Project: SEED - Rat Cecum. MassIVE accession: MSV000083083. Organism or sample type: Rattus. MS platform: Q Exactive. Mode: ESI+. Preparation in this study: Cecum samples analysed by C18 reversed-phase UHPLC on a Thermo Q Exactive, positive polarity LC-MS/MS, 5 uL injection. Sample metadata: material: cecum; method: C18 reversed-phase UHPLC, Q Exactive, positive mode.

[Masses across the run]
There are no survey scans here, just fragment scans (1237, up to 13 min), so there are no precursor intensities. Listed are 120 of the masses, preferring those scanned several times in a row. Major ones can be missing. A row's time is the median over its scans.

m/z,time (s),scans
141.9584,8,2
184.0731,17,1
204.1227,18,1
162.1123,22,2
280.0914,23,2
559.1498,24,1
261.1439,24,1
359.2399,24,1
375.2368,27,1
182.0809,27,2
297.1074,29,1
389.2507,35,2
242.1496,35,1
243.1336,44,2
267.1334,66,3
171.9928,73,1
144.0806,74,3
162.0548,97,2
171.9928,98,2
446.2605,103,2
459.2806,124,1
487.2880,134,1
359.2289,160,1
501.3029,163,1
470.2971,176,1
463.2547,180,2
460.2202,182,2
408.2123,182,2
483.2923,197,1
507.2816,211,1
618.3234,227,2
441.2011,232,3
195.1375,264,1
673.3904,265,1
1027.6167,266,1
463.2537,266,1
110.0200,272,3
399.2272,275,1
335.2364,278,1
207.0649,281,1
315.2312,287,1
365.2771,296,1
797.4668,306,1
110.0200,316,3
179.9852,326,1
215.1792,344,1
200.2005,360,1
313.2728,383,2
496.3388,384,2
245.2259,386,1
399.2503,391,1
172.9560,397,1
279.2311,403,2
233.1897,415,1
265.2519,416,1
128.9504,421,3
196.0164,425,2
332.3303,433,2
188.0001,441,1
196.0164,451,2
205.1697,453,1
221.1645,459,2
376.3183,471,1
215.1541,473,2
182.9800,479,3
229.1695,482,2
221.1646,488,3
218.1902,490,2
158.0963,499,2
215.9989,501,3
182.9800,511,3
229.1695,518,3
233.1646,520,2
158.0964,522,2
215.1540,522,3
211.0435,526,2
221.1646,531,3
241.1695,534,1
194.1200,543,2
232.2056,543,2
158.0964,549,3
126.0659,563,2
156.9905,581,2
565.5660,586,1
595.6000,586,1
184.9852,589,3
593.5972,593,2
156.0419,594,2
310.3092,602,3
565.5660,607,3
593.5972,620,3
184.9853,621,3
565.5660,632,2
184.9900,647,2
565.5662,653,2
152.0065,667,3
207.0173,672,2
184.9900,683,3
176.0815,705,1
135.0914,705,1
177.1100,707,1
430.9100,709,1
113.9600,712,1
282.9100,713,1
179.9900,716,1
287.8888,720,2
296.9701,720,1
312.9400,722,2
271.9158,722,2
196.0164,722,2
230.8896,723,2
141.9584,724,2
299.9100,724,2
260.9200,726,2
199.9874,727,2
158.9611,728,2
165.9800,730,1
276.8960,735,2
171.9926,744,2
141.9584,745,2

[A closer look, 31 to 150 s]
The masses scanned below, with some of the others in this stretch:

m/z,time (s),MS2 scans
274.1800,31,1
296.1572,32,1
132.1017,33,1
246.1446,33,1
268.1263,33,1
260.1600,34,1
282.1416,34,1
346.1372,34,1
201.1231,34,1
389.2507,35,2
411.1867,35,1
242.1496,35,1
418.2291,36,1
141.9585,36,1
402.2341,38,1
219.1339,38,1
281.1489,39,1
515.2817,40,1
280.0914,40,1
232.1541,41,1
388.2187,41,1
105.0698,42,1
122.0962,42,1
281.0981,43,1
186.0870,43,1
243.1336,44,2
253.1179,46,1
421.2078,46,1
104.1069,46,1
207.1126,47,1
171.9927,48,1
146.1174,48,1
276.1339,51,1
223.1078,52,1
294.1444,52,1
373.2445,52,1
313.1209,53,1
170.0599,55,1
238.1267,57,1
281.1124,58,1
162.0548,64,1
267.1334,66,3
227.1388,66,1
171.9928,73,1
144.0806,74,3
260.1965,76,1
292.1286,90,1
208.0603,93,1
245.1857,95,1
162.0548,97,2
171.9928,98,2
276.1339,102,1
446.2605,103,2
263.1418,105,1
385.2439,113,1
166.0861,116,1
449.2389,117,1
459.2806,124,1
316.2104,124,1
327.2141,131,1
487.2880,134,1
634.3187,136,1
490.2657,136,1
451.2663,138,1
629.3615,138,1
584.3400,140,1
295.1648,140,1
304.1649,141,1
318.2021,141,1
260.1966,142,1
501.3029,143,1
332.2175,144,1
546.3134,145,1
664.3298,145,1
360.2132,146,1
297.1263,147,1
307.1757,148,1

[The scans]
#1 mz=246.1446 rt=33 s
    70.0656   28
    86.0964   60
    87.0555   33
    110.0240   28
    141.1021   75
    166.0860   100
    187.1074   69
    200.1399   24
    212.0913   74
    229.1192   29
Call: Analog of aspartylleucine (CC(C)CC(NC(=O)C(N)CC(=O)O)C(=O)O); mass difference -0.9840, +HN -O. Formula C10H19N3O4, [M+H]+. The formula is firmer than the structure.
Fragment ions: 70.0656: C4H8N+ | 86.0964: C5H12N+ | 87.0555: C3H7N2O+ | 110.0240: C5H4NO2+ | 141.1021: C7H13N2O+ | 166.0860: C9H12NO2+ | 187.1074: C8H15N2O3+ (C2H5NO lost) | 200.1399: C9H18N3O2+ (CH2O2 lost)

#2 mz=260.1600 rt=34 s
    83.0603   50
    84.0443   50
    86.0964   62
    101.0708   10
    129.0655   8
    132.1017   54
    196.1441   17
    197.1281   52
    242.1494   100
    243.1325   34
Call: C11H22N3O4+; most likely C11H21N3O4 as [M+H]+. No structure assigned. (p = 0.99). Likely class: Carboxylic acids and derivatives.
Fragment ions: 83.0603: C4H7N2+ | 84.0443: C4H6NO+ | 86.0964: C5H12N+ | 101.0708: C4H9N2O+ | 129.0655: C5H9N2O2+ | 132.1017: C6H14NO2+ | 196.1441: C10H18N3O+ (CH2O2 + H2O lost) | 197.1281: C10H17N2O2+ (CH5NO2 lost) | 242.1494: C11H20N3O3+ (H2O lost)
Candidates for C11H21N3O4 [M+H]+, with the chance of each: Gln-Ile, CCC(C)C(NC(=O)C(N)CCC(N)=O)C(=O)O: 0.10 | Gln-Leu, CC(C)CC(NC(=O)C(N)CCC(N)=O)C(=O)O: 0.06 | other: 0.84

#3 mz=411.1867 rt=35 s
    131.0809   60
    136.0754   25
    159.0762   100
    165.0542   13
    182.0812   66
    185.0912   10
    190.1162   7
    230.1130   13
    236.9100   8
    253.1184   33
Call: C18H27N4O7+; most likely C18H26N4O7 as [M+H]+. No structure assigned. (p = 0.96). Likely class: Polypeptides.
Fragment ions: 131.0809: C5H11N2O2+ | 136.0754: C8H10NO+ | 159.0762: C6H11N2O3+ | 165.0542: C9H9O3+ | 182.0812: C9H12NO3+ | 185.0912: C8H13N2O3+ | 230.1130: C9H16N3O4+ | 253.1184: C12H17N2O4+
Candidates for C18H26N4O7 [M+H]+, with the chance of each: CC(NC(=O)C(N)CO)C(=O)NC(C)C(=O)NC(Cc1ccc(O)cc1)C(=O)O (in silico): 0.19 | other: 0.81

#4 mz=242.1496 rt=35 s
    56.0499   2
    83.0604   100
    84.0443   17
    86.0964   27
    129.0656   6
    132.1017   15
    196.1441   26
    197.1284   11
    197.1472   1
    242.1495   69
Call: Appears at about the same time as scan 2, and the two masses fit one molecule, C11H21N3O4, as [M+H]+ there and [M+H-H2O]+ here. That would make the ion C11H20N3O3+.
Fragment ions: 83.0604: C4H7N2+ | 84.0443: C4H6NO+ | 86.0964: C5H12N+ | 129.0656: C5H9N2O2+ | 132.1017: C6H14NO2+ | 196.1441: C10H18N3O+ (CH2O2 lost) | 197.1284: C10H17N2O2+ (CH3NO lost) | 242.1495: precursor

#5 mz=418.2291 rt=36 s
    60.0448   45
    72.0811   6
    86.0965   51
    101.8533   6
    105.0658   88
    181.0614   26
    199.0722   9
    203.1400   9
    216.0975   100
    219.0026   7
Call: C17H32N5O7+; most likely C17H31N5O7 as [M+H]+. No structure assigned. (p = 0.95).
Fragment ions: 60.0448: C2H6NO+ | 72.0811: C4H10N+ | 86.0965: C5H12N+ | 105.0658: C3H9N2O2+ | 181.0614: C8H9N2O3+ | 216.0975: C8H14N3O4+
Candidates for C17H31N5O7 [M+H]+, with the chance of each: CC(C)CC(NC(=O)C(CCC(N)=O)NC(=O)C(N)CO)C(=O)NC(C)C(=O)O (in silico): 0.15 | other: 0.85

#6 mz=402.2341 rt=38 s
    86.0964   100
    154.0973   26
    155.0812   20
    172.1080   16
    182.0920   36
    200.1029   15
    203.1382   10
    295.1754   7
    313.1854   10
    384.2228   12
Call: C17H32N5O6+; most likely C17H31N5O6 as [M+H]+. No structure assigned. (p = 0.98). Likely class: Polypeptides.
Fragment ions: 86.0964: C5H12N+ | 154.0973: C7H12N3O+ | 155.0812: C7H11N2O2+ | 172.1080: C7H14N3O2+ | 182.0920: C8H12N3O2+ | 200.1029: C8H14N3O3+ | 203.1382: C9H19N2O3+ | 295.1754: C14H23N4O3+ | 313.1854: C14H25N4O4+ (C3H7NO2 lost) | 384.2228: C17H30N5O5+ (H2O lost)
Candidates for C17H31N5O6 [M+H]+, with the chance of each: CCC(C)C(NC(=O)C(C)NC(=O)C(N)CCC(N)=O)C(=O)NC(C)C(=O)O (in silico): 0.19 | other: 0.81

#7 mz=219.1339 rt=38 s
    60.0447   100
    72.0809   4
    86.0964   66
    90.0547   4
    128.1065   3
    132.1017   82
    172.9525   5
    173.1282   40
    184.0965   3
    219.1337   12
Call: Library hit: Serylleucine; C9H18N2O4; [M+H]+; CC(C)CC(NC(=O)C(N)CO)C(=O)O. A positional isomer or stereoisomer could give the same spectrum. Belongs to Organic acids and derivatives > Carboxylic acids and derivatives.
Fragment ions: 60.0447: C2H6NO+ | 72.0809: C4H10N+ | 86.0964: C5H12N+ | 90.0547: C3H8NO2+ | 128.1065: C7H14NO+ (C2H5NO3 lost) | 132.1017: C6H14NO2+ (C3H5NO2 lost) | 173.1282: C8H17N2O2+ (CH2O2 lost) | 184.0965: C9H14NO3+ (H2O + NH3 lost) | 219.1337: precursor

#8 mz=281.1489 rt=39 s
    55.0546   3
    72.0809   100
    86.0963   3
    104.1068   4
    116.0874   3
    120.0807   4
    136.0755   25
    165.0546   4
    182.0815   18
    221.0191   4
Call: [M+H]+, C14H20N2O4, CC(C)C(N)C(=O)NC(Cc1ccc(O)cc1)C(=O)O, Val-Tyr [level 2]. Class: Organic acids and derivatives / Carboxylic acids and derivatives.
Fragment ions: 55.0546: C4H7+ | 72.0809: C4H10N+ valine immonium | 136.0755: C8H10NO+ tyrosine immonium | 165.0546: C9H9O3+ (piece *C(Cc1ccc(O)cc1)C(=O)O) | 182.0815: C9H12NO3+ (piece *NC(Cc1ccc(O)cc1)C(=O)O)

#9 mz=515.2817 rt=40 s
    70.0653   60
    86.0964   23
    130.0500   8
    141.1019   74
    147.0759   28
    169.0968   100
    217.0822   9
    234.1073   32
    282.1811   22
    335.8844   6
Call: C22H39N6O8+; most likely C22H38N6O8 as [M+H]+. No structure assigned. (p = 0.98). Likely class: Polypeptides.
Fragment ions: 70.0653: C4H8N+ | 86.0964: C5H12N+ | 130.0500: C5H8NO3+ | 141.1019: C7H13N2O+ | 147.0759: C5H11N2O3+ | 169.0968: C8H13N2O2+ | 234.1073: C8H16N3O5+ | 282.1811: C14H24N3O3+
Candidates for C22H38N6O8 [M+H]+, with the chance of each: CC(C)CC(NC(=O)C(C)NC(=O)C1CCCN1)C(=O)NC(CO)C(=O)NC(CCC(N)=O)C(=O)O (in silico): 0.15 | other: 0.85

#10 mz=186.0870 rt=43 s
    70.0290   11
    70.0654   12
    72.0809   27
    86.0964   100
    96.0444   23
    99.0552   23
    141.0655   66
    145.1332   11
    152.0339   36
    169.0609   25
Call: Ion formula C7H12N3O3+; adduct and structure open. (p = 0.93). Likely class: Carboxylic acids and derivatives.
Fragment ions: 70.0290: C3H4NO+ | 70.0654: C4H8N+ | 72.0809: C4H10N+ | 86.0964: C5H12N+ (C2N2O3 lost) | 96.0444: C5H6NO+ (C2H6N2O2 lost) | 99.0552: C4H7N2O+ (C3H5NO2 lost) | 141.0655: C6H9N2O2+ (CH3NO lost) | 169.0609: C7H9N2O3+ (NH3 lost)
Candidates for C7H11N3O3 [M+H]+, with the chance of each: 2-(5-methyl-3,6-dioxopiperazin-2-yl)acetamide, CC1NC(=O)C(CC(N)=O)NC1=O: 0.14 | other: 0.86

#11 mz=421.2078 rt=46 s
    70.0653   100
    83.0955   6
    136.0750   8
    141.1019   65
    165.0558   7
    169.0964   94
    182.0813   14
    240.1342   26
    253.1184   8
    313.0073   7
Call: C20H29N4O6+; most likely C20H28N4O6 as [M+H]+. No structure assigned. (p = 0.98). Likely class: Polypeptides.
Fragment ions: 70.0653: C4H8N+ | 136.0750: C8H10NO+ | 141.1019: C7H13N2O+ | 169.0964: C8H13N2O2+ | 182.0813: C9H12NO3+ | 240.1342: C11H18N3O3+ | 253.1184: C12H17N2O4+
Candidates for C20H28N4O6 [M+H]+, with the chance of each: CC(NC(=O)C(C)NC(=O)C1CCCN1)C(=O)NC(Cc1ccc(O)cc1)C(=O)O (in silico): 0.22 | other: 0.78

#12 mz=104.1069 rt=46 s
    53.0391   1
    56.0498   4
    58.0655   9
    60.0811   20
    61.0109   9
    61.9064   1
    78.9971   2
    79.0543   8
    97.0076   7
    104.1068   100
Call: Choline, C[N+](C)(C)CCO; C5H14NO, [M]+. No standard was run. (p = 0.91). Likely class: Organonitrogen compounds.
Fragment ions: 53.0391: C4H5+ | 56.0498: C3H6N+ | 58.0655: C3H8N+ dimethyliminium | 60.0811: C3H10N+ protonated trimethylamine | 104.1068: precursor
Candidates for C5H14NO [M]+, with the chance of each: Choline, C[N+](C)(C)CCO: 0.91 | other: 0.09

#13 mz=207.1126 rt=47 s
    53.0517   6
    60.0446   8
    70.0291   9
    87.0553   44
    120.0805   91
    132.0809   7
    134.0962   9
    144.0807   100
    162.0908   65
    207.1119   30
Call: Ion formula C11H15N2O2+; adduct and structure open. (p = 0.99).
Fragment ions: 60.0446: C2H6NO+ | 70.0291: C3H4NO+ | 87.0553: C3H7N2O+ | 120.0805: C8H10N+ (C3H5NO2 lost) | 132.0809: C9H10N+ (C2H5NO2 lost) | 134.0962: C9H12N+ (C2H3NO2 lost) | 144.0807: C10H10N+ (CH5NO2 lost) | 162.0908: C10H12NO+ (CH3NO lost) | 207.1119: precursor

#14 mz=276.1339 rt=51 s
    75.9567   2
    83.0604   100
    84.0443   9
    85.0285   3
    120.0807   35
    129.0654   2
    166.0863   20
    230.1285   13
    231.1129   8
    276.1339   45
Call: Ion formula C14H18N3O3+; adduct and structure open. (p = 1.00). Likely class: Carboxylic acids and derivatives.
Fragment ions: 83.0604: C4H7N2+ | 84.0443: C4H6NO+ | 120.0807: C8H10N+ | 166.0863: C9H12NO2+ | 230.1285: C13H16N3O+ (CH2O2 lost) | 231.1129: C13H15N2O2+ (CH3NO lost) | 276.1339: precursor

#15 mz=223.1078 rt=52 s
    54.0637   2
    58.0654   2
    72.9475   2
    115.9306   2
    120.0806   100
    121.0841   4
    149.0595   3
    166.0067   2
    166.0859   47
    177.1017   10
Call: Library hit: Glycyl-L-phenylalanine; C11H14N2O3; [M+H]+; NCC(=O)NC(Cc1ccccc1)C(=O)O. A positional isomer or stereoisomer could give the same spectrum. (Organic acids and derivatives > Carboxylic acids and derivatives).
Fragment ions: 58.0654: C3H8N+ | 120.0806: C8H10N+ phenylalanine immonium | 149.0595: C9H9O2+ (piece *C(Cc1ccccc1)C(=O)O) | 166.0859: C9H12NO2+ (piece *NC(Cc1ccccc1)C(=O)O) | 177.1017: C10H13N2O+ (CH2O2 lost)

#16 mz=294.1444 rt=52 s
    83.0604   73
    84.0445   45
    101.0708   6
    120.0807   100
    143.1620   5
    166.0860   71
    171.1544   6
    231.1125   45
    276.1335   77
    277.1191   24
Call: [M+H]+ of C14H19N3O4; a weak lead is Gln-Phe, NC(=O)CCC(N)C(=O)NC(Cc1ccccc1)C(=O)O or something close to it. (p = 0.69). Likely class: Carboxylic acids and derivatives.
Fragment ions: 83.0604: C4H7N2+ | 84.0445: C4H6NO+ | 101.0708: C4H9N2O+ | 120.0807: C8H10N+ | 166.0860: C9H12NO2+ | 231.1125: C13H15N2O2+ (CH5NO2 lost) | 276.1335: C14H18N3O3+ (H2O lost)

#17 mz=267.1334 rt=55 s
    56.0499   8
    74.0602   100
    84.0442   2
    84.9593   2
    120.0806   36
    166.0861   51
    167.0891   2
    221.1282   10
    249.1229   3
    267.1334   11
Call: [M+H]+ of H-Thr-Phe-OH (C13H18N2O4); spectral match. CC(O)C(N)C(=O)NC(Cc1ccccc1)C(=O)O A positional isomer or stereoisomer could give the same spectrum. Class: Organic acids and derivatives > Carboxylic acids and derivatives.
Fragment ions: 56.0499: C3H6N+ | 74.0602: C3H8NO+ | 84.0442: C4H6NO+ | 120.0806: C8H10N+ phenylalanine immonium | 166.0861: C9H12NO2+ (piece *NC(Cc1ccccc1)C(=O)O) | 221.1282: C12H17N2O2+ (CH2O2 lost) | 249.1229: C13H17N2O3+ (H2O lost) | 267.1334: precursor

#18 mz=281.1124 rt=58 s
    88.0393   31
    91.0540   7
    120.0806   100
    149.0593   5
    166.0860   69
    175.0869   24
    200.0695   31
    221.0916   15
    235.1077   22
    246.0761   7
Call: Putatively Asp-Phe (C13H16N2O5, [M+H]+): NC(CC(=O)O)C(O)=NC(Cc1ccccc1)C(=O)O. (Organic acids and derivatives / Carboxylic acids and derivatives).
Fragment ions: 88.0393: C3H6NO2+ | 91.0540: C7H7+ benzyl/tropylium | 120.0806: C8H10N+ phenylalanine immonium | 149.0593: C9H9O2+ (piece *C(Cc1ccccc1)C(=O)O) | 166.0860: C9H12NO2+ | 175.0869: C10H11N2O+ | 200.0695: C12H10NO2+ | 221.0916: C11H13N2O3+ (piece *C(N)C(O)=NC(Cc1ccccc1)C(=O)O) | 235.1077: C12H15N2O3+ (CH2O2 lost) | 246.0761: C13H12NO4+ (H2O + NH3 lost)

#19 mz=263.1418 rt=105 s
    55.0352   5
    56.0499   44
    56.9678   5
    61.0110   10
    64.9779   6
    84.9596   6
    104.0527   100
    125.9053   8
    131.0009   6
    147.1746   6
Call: C11H23N2O3S+; most likely C11H22N2O3S as [M+H]+. No structure assigned. (p = 0.95). Likely class: Carboxylic acids and derivatives.
Fragment ions: 56.0499: C3H6N+ | 61.0110: C2H5S+ | 104.0527: C4H10NS+

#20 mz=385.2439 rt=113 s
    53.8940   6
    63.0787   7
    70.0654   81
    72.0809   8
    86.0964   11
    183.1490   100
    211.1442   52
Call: C18H33N4O5+; most likely C18H32N4O5 as [M+H]+. No structure assigned. (p = 0.97). Likely class: Polypeptides.
Fragment ions: 70.0654: C4H8N+ | 72.0809: C4H10N+ | 86.0964: C5H12N+ | 183.1490: C10H19N2O+ | 211.1442: C11H19N2O2+
Candidates for C18H32N4O5 [M+H]+, with the chance of each: CCC(C)C(NC(=O)C1CCCN1)C(=O)NC(C(=O)NCC(=O)O)C(C)C (in silico): 0.14 | CC(C)CC(NC(=O)C1CCCN1)C(=O)NC(C(=O)NCC(=O)O)C(C)C (in silico): 0.07 | other: 0.79

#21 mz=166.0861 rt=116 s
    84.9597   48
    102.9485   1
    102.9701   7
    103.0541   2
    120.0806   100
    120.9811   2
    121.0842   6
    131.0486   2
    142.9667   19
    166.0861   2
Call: Likely Phenylalanine, NC(Cc1ccccc1)C(=O)O or a close isomer (C9H11NO2, [M+H]+). (p = 0.71). Likely class: Carboxylic acids and derivatives.
Fragment ions: 120.0806: C8H10N+ (CH2O2 lost) | 166.0861: precursor
Candidates for C9H11NO2 [M+H]+, with the chance of each: Phenylalanine, NC(Cc1ccccc1)C(=O)O: 0.42 | other: 0.58

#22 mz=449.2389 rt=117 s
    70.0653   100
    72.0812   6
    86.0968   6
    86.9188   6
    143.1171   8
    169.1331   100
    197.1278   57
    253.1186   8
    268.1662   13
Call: C22H33N4O6+; most likely C22H32N4O6 as [M+H]+. No structure assigned. (p = 0.99). Likely class: Polypeptides.
Fragment ions: 70.0653: C4H8N+ | 72.0812: C4H10N+ | 86.0968: C5H12N+ | 143.1171: C7H15N2O+ | 169.1331: C9H17N2O+ | 197.1278: C10H17N2O2+ | 253.1186: C12H17N2O4+
Candidates for C22H32N4O6 [M+H]+, with the chance of each: CC(NC(=O)C(NC(=O)C1CCCN1)C(C)C)C(=O)NC(Cc1ccc(O)cc1)C(=O)O (in silico): 0.22 | other: 0.78

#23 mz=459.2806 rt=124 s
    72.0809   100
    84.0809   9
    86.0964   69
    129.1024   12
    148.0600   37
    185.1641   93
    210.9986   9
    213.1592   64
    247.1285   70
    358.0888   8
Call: C21H39N4O7+; most likely C21H38N4O7 as [M+H]+. No structure assigned. (p = 0.98). Likely class: Polypeptides.
Fragment ions: 72.0809: C4H10N+ | 84.0809: C5H10N+ | 86.0964: C5H12N+ | 129.1024: C6H13N2O+ | 148.0600: C5H10NO4+ | 185.1641: C10H21N2O+ | 213.1592: C11H21N2O2+ | 247.1285: C10H19N2O5+

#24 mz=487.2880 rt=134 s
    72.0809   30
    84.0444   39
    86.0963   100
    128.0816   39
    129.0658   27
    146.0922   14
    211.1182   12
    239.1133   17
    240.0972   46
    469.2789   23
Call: C21H39N6O7+; most likely C21H38N6O7 as [M+H]+. No structure assigned. (p = 0.87). Likely class: Polypeptides.
Fragment ions: 72.0809: C4H10N+ | 84.0444: C4H6NO+ | 86.0963: C5H12N+ | 128.0816: C5H10N3O+ | 129.0658: C5H9N2O2+ | 146.0922: C5H12N3O2+ | 239.1133: C10H15N4O3+ | 240.0972: C10H14N3O4+
Candidates for C21H38N6O7 [M+H]+, with the chance of each: CC(C)CC(NC(=O)C(CCC(N)=O)NC(=O)C(N)CCC(N)=O)C(=O)NC(C(=O)O)C(C)C (in silico): 0.12 | other: 0.88

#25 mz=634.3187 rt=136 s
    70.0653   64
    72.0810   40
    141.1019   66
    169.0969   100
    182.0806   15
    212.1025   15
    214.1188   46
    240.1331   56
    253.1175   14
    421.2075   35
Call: C29H44N7O9+; most likely C29H43N7O9 as [M+H]+. No structure assigned. (p = 0.89). Likely class: Polypeptides.
Fragment ions: 70.0653: C4H8N+ | 72.0810: C4H10N+ | 141.1019: C7H13N2O+ | 169.0969: C8H13N2O2+ | 182.0806: C9H12NO3+ | 212.1025: C9H14N3O3+ | 214.1188: C9H16N3O3+ | 240.1331: C11H18N3O3+ | 253.1175: C12H17N2O4+ | 421.2075: C20H29N4O6+
Candidates for C29H43N7O9 [M+H]+, with the chance of each: CC(NC(=O)C(C)NC(=O)C1CCCN1C(=O)C(CC(N)=O)NC(=O)C(N)C(C)C)C(=O)NC(Cc1ccc(O)cc1)C(=O)O (in silico): 0.17 | other: 0.83

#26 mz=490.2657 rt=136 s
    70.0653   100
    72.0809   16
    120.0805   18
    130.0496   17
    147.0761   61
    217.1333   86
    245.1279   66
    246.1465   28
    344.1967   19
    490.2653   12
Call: C24H36N5O6+; most likely C24H35N5O6 as [M+H]+. No structure assigned. (p = 0.99). Likely class: Polypeptides.
Fragment ions: 70.0653: C4H8N+ | 72.0809: C4H10N+ | 120.0805: C8H10N+ | 130.0496: C5H8NO3+ | 147.0761: C5H11N2O3+ | 217.1333: C13H17N2O+ | 245.1279: C14H17N2O2+ | 344.1967: C19H26N3O3+ | 490.2653: precursor
Candidates for C24H35N5O6 [M+H]+, with the chance of each: CC(C)C(NC(=O)C(Cc1ccccc1)NC(=O)C1CCCN1)C(=O)NC(CCC(N)=O)C(=O)O (in silico): 0.23 | other: 0.77

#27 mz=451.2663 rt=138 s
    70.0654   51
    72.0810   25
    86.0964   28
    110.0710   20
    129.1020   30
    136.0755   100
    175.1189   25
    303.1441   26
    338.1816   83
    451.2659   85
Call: [M+H]+ of C21H34N6O5; a weak lead is tyrosylisoleucylarginine, CCC(C)C(NC(=O)C(N)Cc1ccc(O)cc1)C(=O)NC(CCCN=C(N)N)C(=O)O or something close to it. (p = 0.52). Likely class: Polypeptides.
Fragment ions: 70.0654: C4H8N+ | 72.0810: C4H10N+ | 86.0964: C5H12N+ | 110.0710: C5H8N3+ | 129.1020: C6H13N2O+ | 136.0755: C8H10NO+ | 175.1189: C6H15N4O2+ | 303.1441: C15H19N4O3+ | 338.1816: C15H24N5O4+ | 451.2659: precursor

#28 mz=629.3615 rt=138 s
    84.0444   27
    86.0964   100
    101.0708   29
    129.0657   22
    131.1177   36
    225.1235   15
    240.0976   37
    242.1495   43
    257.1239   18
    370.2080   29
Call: C27H49N8O9+; most likely C27H48N8O9 as [M+H]+. No structure assigned. (p = 0.88). Likely class: Polypeptides.
Fragment ions: 84.0444: C4H6NO+ | 86.0964: C5H12N+ | 101.0708: C4H9N2O+ | 129.0657: C5H9N2O2+ | 131.1177: C6H15N2O+ | 225.1235: C11H17N2O3+ | 240.0976: C10H14N3O4+ | 242.1495: C11H20N3O3+ | 257.1239: C10H17N4O4+

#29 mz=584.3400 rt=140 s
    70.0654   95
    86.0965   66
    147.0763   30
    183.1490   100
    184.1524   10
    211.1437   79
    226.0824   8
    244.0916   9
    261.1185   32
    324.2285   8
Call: C26H46N7O8+; most likely C26H45N7O8 as [M+H]+. No structure assigned. (p = 0.97). Likely class: Polypeptides.
Fragment ions: 70.0654: C4H8N+ | 86.0965: C5H12N+ | 147.0763: C5H11N2O3+ | 183.1490: C10H19N2O+ | 211.1437: C11H19N2O2+ | 244.0916: C9H14N3O5+ | 261.1185: C9H17N4O5+ | 324.2285: C17H30N3O3+

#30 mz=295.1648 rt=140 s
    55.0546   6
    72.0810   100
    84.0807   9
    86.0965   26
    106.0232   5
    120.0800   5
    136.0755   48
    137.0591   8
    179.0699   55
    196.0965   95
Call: [M+H]+ of C15H22N2O4; a weak lead is COC(=O)C(Cc1ccc(O)cc1)NC(=O)C(N)C(C)C or something close to it. (p = 0.54). Likely class: Carboxylic acids and derivatives.
Fragment ions: 55.0546: C4H7+ | 72.0810: C4H10N+ | 84.0807: C5H10N+ | 86.0965: C5H12N+ | 120.0800: C8H10N+ | 136.0755: C8H10NO+ | 137.0591: C8H9O2+ | 179.0699: C10H11O3+ | 196.0965: C10H14NO3+ (C5H9NO lost)

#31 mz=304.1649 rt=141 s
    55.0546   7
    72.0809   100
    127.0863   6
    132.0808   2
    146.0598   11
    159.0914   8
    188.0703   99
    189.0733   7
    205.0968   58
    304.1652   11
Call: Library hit: Val-trp; C16H21N3O3; [M+H]+; CC(C)C(N)C(=O)NC(Cc1c[nH]c2ccccc12)C(=O)O. No standard was run, so an isomer is possible. Class: Carboxylic acids and derivatives.
Fragment ions: 55.0546: C4H7+ | 72.0809: C4H10N+ valine immonium | 127.0863: C6H11N2O+ | 132.0808: C9H10N+ (piece *Cc1c[nH]c2ccccc12) | 146.0598: C9H8NO+ | 159.0914: C10H11N2+ tryptophan immonium | 188.0703: C11H10NO2+ (piece *C(Cc1c[nH]c2ccccc12)C(=O)O) | 205.0968: C11H13N2O2+ (piece *NC(Cc1c[nH]c2ccccc12)C(=O)O) | 304.1652: precursor

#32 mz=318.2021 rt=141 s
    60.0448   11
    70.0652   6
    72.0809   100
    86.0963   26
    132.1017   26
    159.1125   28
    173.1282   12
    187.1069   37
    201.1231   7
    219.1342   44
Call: C14H28N3O5+; most likely C14H27N3O5 as [M+H]+. No structure assigned. (p = 1.00). Likely class: Polypeptides.
Fragment ions: 60.0448: C2H6NO+ | 70.0652: C4H8N+ | 72.0809: C4H10N+ | 86.0963: C5H12N+ | 132.1017: C6H14NO2+ | 159.1125: C7H15N2O2+ | 173.1282: C8H17N2O2+ | 187.1069: C8H15N2O3+ | 201.1231: C9H17N2O3+ | 219.1342: C9H19N2O4+ (C5H9NO lost)

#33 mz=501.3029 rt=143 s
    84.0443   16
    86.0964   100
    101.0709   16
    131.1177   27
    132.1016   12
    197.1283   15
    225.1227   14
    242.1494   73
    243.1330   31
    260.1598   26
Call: C22H41N6O7+; most likely C22H40N6O7 as [M+H]+. No structure assigned. (p = 0.98). Likely class: Polypeptides.
Fragment ions: 84.0443: C4H6NO+ | 86.0964: C5H12N+ | 101.0709: C4H9N2O+ | 131.1177: C6H15N2O+ | 132.1016: C6H14NO2+ | 197.1283: C10H17N2O2+ | 225.1227: C11H17N2O3+ | 242.1494: C11H20N3O3+ | 243.1330: C11H19N2O4+ | 260.1598: C11H22N3O4+

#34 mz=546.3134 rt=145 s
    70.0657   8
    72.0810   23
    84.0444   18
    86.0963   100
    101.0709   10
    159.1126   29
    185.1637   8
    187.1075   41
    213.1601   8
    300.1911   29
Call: C24H44N5O9+; most likely C24H43N5O9 as [M+H]+. No structure assigned. (p = 0.91). Likely class: Carboxylic acids and derivatives.
Fragment ions: 70.0657: C4H8N+ | 72.0810: C4H10N+ | 84.0444: C4H6NO+ | 86.0963: C5H12N+ | 101.0709: C4H9N2O+ | 159.1126: C7H15N2O2+ | 185.1637: C10H21N2O+ | 187.1075: C8H15N2O3+ | 213.1601: C11H21N2O2+ | 300.1911: C14H26N3O4+

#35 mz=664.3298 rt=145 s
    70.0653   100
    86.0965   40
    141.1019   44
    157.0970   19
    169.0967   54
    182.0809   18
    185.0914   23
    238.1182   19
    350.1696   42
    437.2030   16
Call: C30H46N7O10+; most likely C30H45N7O10 as [M+H]+. No structure assigned. (p = 0.91). Likely class: Polypeptides.
Fragment ions: 70.0653: C4H8N+ | 86.0965: C5H12N+ | 141.1019: C7H13N2O+ | 157.0970: C7H13N2O2+ | 169.0967: C8H13N2O2+ | 182.0809: C9H12NO3+ | 185.0914: C8H13N2O3+ | 238.1182: C11H16N3O3+ | 350.1696: C17H24N3O5+ | 437.2030: C20H29N4O7+
Candidates for C30H45N7O10 [M+H]+, with the chance of each: CC(C)CC(N)C(=O)NC(CC(N)=O)C(=O)NC(CO)C(=O)N1CCCC1C(=O)NC(C)C(=O)NC(Cc1ccc(O)cc1)C(=O)O (in silico): 0.17 | other: 0.83

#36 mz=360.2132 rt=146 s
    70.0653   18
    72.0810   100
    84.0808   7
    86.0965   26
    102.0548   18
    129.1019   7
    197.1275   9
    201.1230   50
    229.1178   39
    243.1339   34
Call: C16H30N3O6+; most likely C16H29N3O6 as [M+H]+. No structure assigned. (p = 0.98).
Fragment ions: 70.0653: C4H8N+ | 72.0810: C4H10N+ | 84.0808: C5H10N+ | 86.0965: C5H12N+ | 102.0548: C4H8NO2+ | 129.1019: C6H13N2O+ | 197.1275: C10H17N2O2+ | 201.1230: C9H17N2O3+ | 229.1178: C10H17N2O4+ | 243.1339: C11H19N2O4+

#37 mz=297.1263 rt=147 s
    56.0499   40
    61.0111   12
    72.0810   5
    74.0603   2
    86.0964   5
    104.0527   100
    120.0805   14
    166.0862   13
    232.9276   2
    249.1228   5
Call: Neutral formula C14H20N2O3S ([M+H]+); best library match H-Met-Phe-OH, SMILES CSCCC(N)C(=O)NC(Cc1ccccc1)C(=O)O. No standard was run, so an isomer is possible. Compound class: Organic acids and derivatives / Carboxylic acids and derivatives.
Fragment ions: 56.0499: C3H6N+ | 61.0111: C2H5S+ | 72.0810: C4H10N+ | 74.0603: C3H8NO+ | 86.0964: C5H12N+ | 104.0527: C4H10NS+ (piece *C(N)CCSC) | 120.0805: C8H10N+ phenylalanine immonium | 166.0862: C9H12NO2+ (piece *NC(Cc1ccccc1)C(=O)O) | 249.1228: C13H17N2O3+ (CH4S lost)

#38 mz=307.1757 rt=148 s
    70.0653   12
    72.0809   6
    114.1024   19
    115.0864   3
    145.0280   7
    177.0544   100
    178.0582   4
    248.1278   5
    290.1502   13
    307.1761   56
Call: Feruloyl agmatine, COc1cc(C=CC(=O)NCCCCNC(=N)N)ccc1O or a close isomer (C15H22N4O3, [M+H]+). (p = 0.91). Likely class: Cinnamic acids and derivatives.
Fragment ions: 70.0653: C4H8N+ | 72.0809: C4H10N+ | 114.1024: C5H12N3+ | 145.0280: C9H5O2+ | 177.0544: C10H9O3+ | 248.1278: C14H18NO3+ (CH5N3 lost) | 290.1502: C15H20N3O3+ (NH3 lost) | 307.1761: precursor
Candidates for C15H22N4O3 [M+H]+, with the chance of each: Feruloyl agmatine, COc1cc(C=CC(=O)NCCCCNC(=N)N)ccc1O: 0.44 | other: 0.56

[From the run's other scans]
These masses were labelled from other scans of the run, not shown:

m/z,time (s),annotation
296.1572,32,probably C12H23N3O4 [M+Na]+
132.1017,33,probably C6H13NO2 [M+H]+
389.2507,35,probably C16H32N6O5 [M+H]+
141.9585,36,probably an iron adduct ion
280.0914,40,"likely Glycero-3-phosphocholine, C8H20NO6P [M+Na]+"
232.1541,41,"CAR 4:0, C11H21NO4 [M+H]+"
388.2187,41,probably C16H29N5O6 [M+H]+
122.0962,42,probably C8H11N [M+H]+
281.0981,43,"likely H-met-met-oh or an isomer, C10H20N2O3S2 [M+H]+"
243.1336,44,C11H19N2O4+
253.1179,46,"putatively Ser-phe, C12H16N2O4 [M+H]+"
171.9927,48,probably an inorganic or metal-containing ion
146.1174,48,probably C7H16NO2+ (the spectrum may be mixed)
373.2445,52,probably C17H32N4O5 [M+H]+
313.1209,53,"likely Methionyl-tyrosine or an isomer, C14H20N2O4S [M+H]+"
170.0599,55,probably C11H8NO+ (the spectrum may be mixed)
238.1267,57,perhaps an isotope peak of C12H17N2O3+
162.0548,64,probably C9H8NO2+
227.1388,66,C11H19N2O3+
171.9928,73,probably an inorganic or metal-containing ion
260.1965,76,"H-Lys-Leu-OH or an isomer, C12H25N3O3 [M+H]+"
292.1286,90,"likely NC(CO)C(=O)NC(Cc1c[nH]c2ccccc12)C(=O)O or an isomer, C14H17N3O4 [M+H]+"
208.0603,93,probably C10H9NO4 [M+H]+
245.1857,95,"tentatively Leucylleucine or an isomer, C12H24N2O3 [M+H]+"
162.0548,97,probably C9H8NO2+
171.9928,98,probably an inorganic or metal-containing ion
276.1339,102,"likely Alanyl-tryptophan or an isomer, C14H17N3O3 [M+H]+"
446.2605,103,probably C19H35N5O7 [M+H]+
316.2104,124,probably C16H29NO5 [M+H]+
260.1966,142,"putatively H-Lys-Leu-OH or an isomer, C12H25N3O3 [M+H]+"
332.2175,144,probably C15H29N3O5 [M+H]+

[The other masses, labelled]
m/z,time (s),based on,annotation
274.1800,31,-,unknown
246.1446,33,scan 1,probably C10H19N3O4 [M+H]+
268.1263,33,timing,probably [M+Na]+ of the molecule that gives 246.1446 (C10H19N3O4)
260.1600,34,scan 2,probably C11H21N3O4 [M+H]+
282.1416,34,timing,probably [M+Na]+ of the molecule that gives 260.1600 (C11H21N3O4)
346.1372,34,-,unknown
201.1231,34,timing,probably [M+H-H2O]+ of the molecule that gives 219.1339 (putatively Serylleucine or an isomer)
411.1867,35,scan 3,probably C18H26N4O7 [M+H]+
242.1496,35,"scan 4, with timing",probably [M+H-H2O]+ of the molecule that gives 260.1600 (C11H21N3O4)
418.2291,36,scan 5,probably C17H31N5O7 [M+H]+
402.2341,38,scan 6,probably C17H31N5O6 [M+H]+
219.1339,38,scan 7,"putatively Serylleucine or an isomer, C9H18N2O4 [M+H]+"
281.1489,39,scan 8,"putatively Val-Tyr, C14H20N2O4 [M+H]+"
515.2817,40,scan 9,probably C22H38N6O8 [M+H]+
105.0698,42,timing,probably [M+H-NH3]+ of the molecule that gives 122.0962 (C8H11N)
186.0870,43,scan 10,C7H12N3O3+
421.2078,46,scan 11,probably C20H28N4O6 [M+H]+
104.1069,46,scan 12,"Choline, C5H14NO [M]+"
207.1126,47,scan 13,C11H15N2O2+
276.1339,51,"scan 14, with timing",probably [M+H-H2O]+ of the molecule that gives 294.1444 (tentatively Gln-Phe or an isomer)
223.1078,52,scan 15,"putatively Glycyl-L-phenylalanine, C11H14N2O3 [M+H]+"
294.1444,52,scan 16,"tentatively Gln-Phe or an isomer, C14H19N3O4 [M+H]+"
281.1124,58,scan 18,"putatively Asp-Phe, C13H16N2O5 [M+H]+"
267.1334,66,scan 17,"putatively H-Thr-Phe-OH, C13H18N2O4 [M+H]+"
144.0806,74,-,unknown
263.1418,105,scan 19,probably C11H22N2O3S [M+H]+
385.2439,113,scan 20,probably C18H32N4O5 [M+H]+
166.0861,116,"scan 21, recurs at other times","likely Phenylalanine or an isomer, C9H11NO2 [M+H]+ (perhaps background, or a peak's tail)"
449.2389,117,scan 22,probably C22H32N4O6 [M+H]+
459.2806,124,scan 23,probably C21H38N4O7 [M+H]+
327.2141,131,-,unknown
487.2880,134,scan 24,probably C21H38N6O7 [M+H]+
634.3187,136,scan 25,probably C29H43N7O9 [M+H]+
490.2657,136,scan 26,probably C24H35N5O6 [M+H]+
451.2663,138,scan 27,"tentatively tyrosylisoleucylarginine or an isomer, C21H34N6O5 [M+H]+"
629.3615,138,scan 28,probably C27H48N8O9 [M+H]+
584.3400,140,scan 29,probably C26H45N7O8 [M+H]+
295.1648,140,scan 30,"tentatively COC(=O)C(Cc1ccc(O)cc1)NC(=O)C(N)C(C)C or an isomer, C15H22N2O4 [M+H]+"
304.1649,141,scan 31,"putatively Val-trp, C16H21N3O3 [M+H]+"
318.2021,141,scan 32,probably C14H27N3O5 [M+H]+
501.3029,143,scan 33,probably C22H40N6O7 [M+H]+
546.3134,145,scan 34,probably C24H43N5O9 [M+H]+
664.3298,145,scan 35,probably C30H45N7O10 [M+H]+
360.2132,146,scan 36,probably C16H29N3O6 [M+H]+
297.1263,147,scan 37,"putatively H-Met-Phe-OH, C14H20N2O3S [M+H]+"
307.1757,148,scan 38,"Feruloyl agmatine or an isomer, C15H22N4O3 [M+H]+"

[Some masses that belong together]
- At 33 s, 2 masses probably come from one molecule, C10H19N3O4: 246.1446 [M+H]+ and 268.1263 [M+Na]+.
- At 34 s, 3 masses probably come from one molecule, C11H21N3O4: 260.1600 [M+H]+, 282.1416 [M+Na]+ and 242.1496 [M+H-H2O]+.
- At 38 s, 2 masses probably come from one molecule, putatively Serylleucine or an isomer (C9H18N2O4): 219.1339 [M+H]+ and 201.1231 [M+H-H2O]+.
- At 42 s, 2 masses probably come from one molecule, C8H11N: 122.0962 [M+H]+ and 105.0698 [M+H-NH3]+.
- At 52 s, 2 masses probably come from one molecule, tentatively Gln-Phe or an isomer (C14H19N3O4): 294.1444 [M+H]+ and 276.1339 [M+H-H2O]+.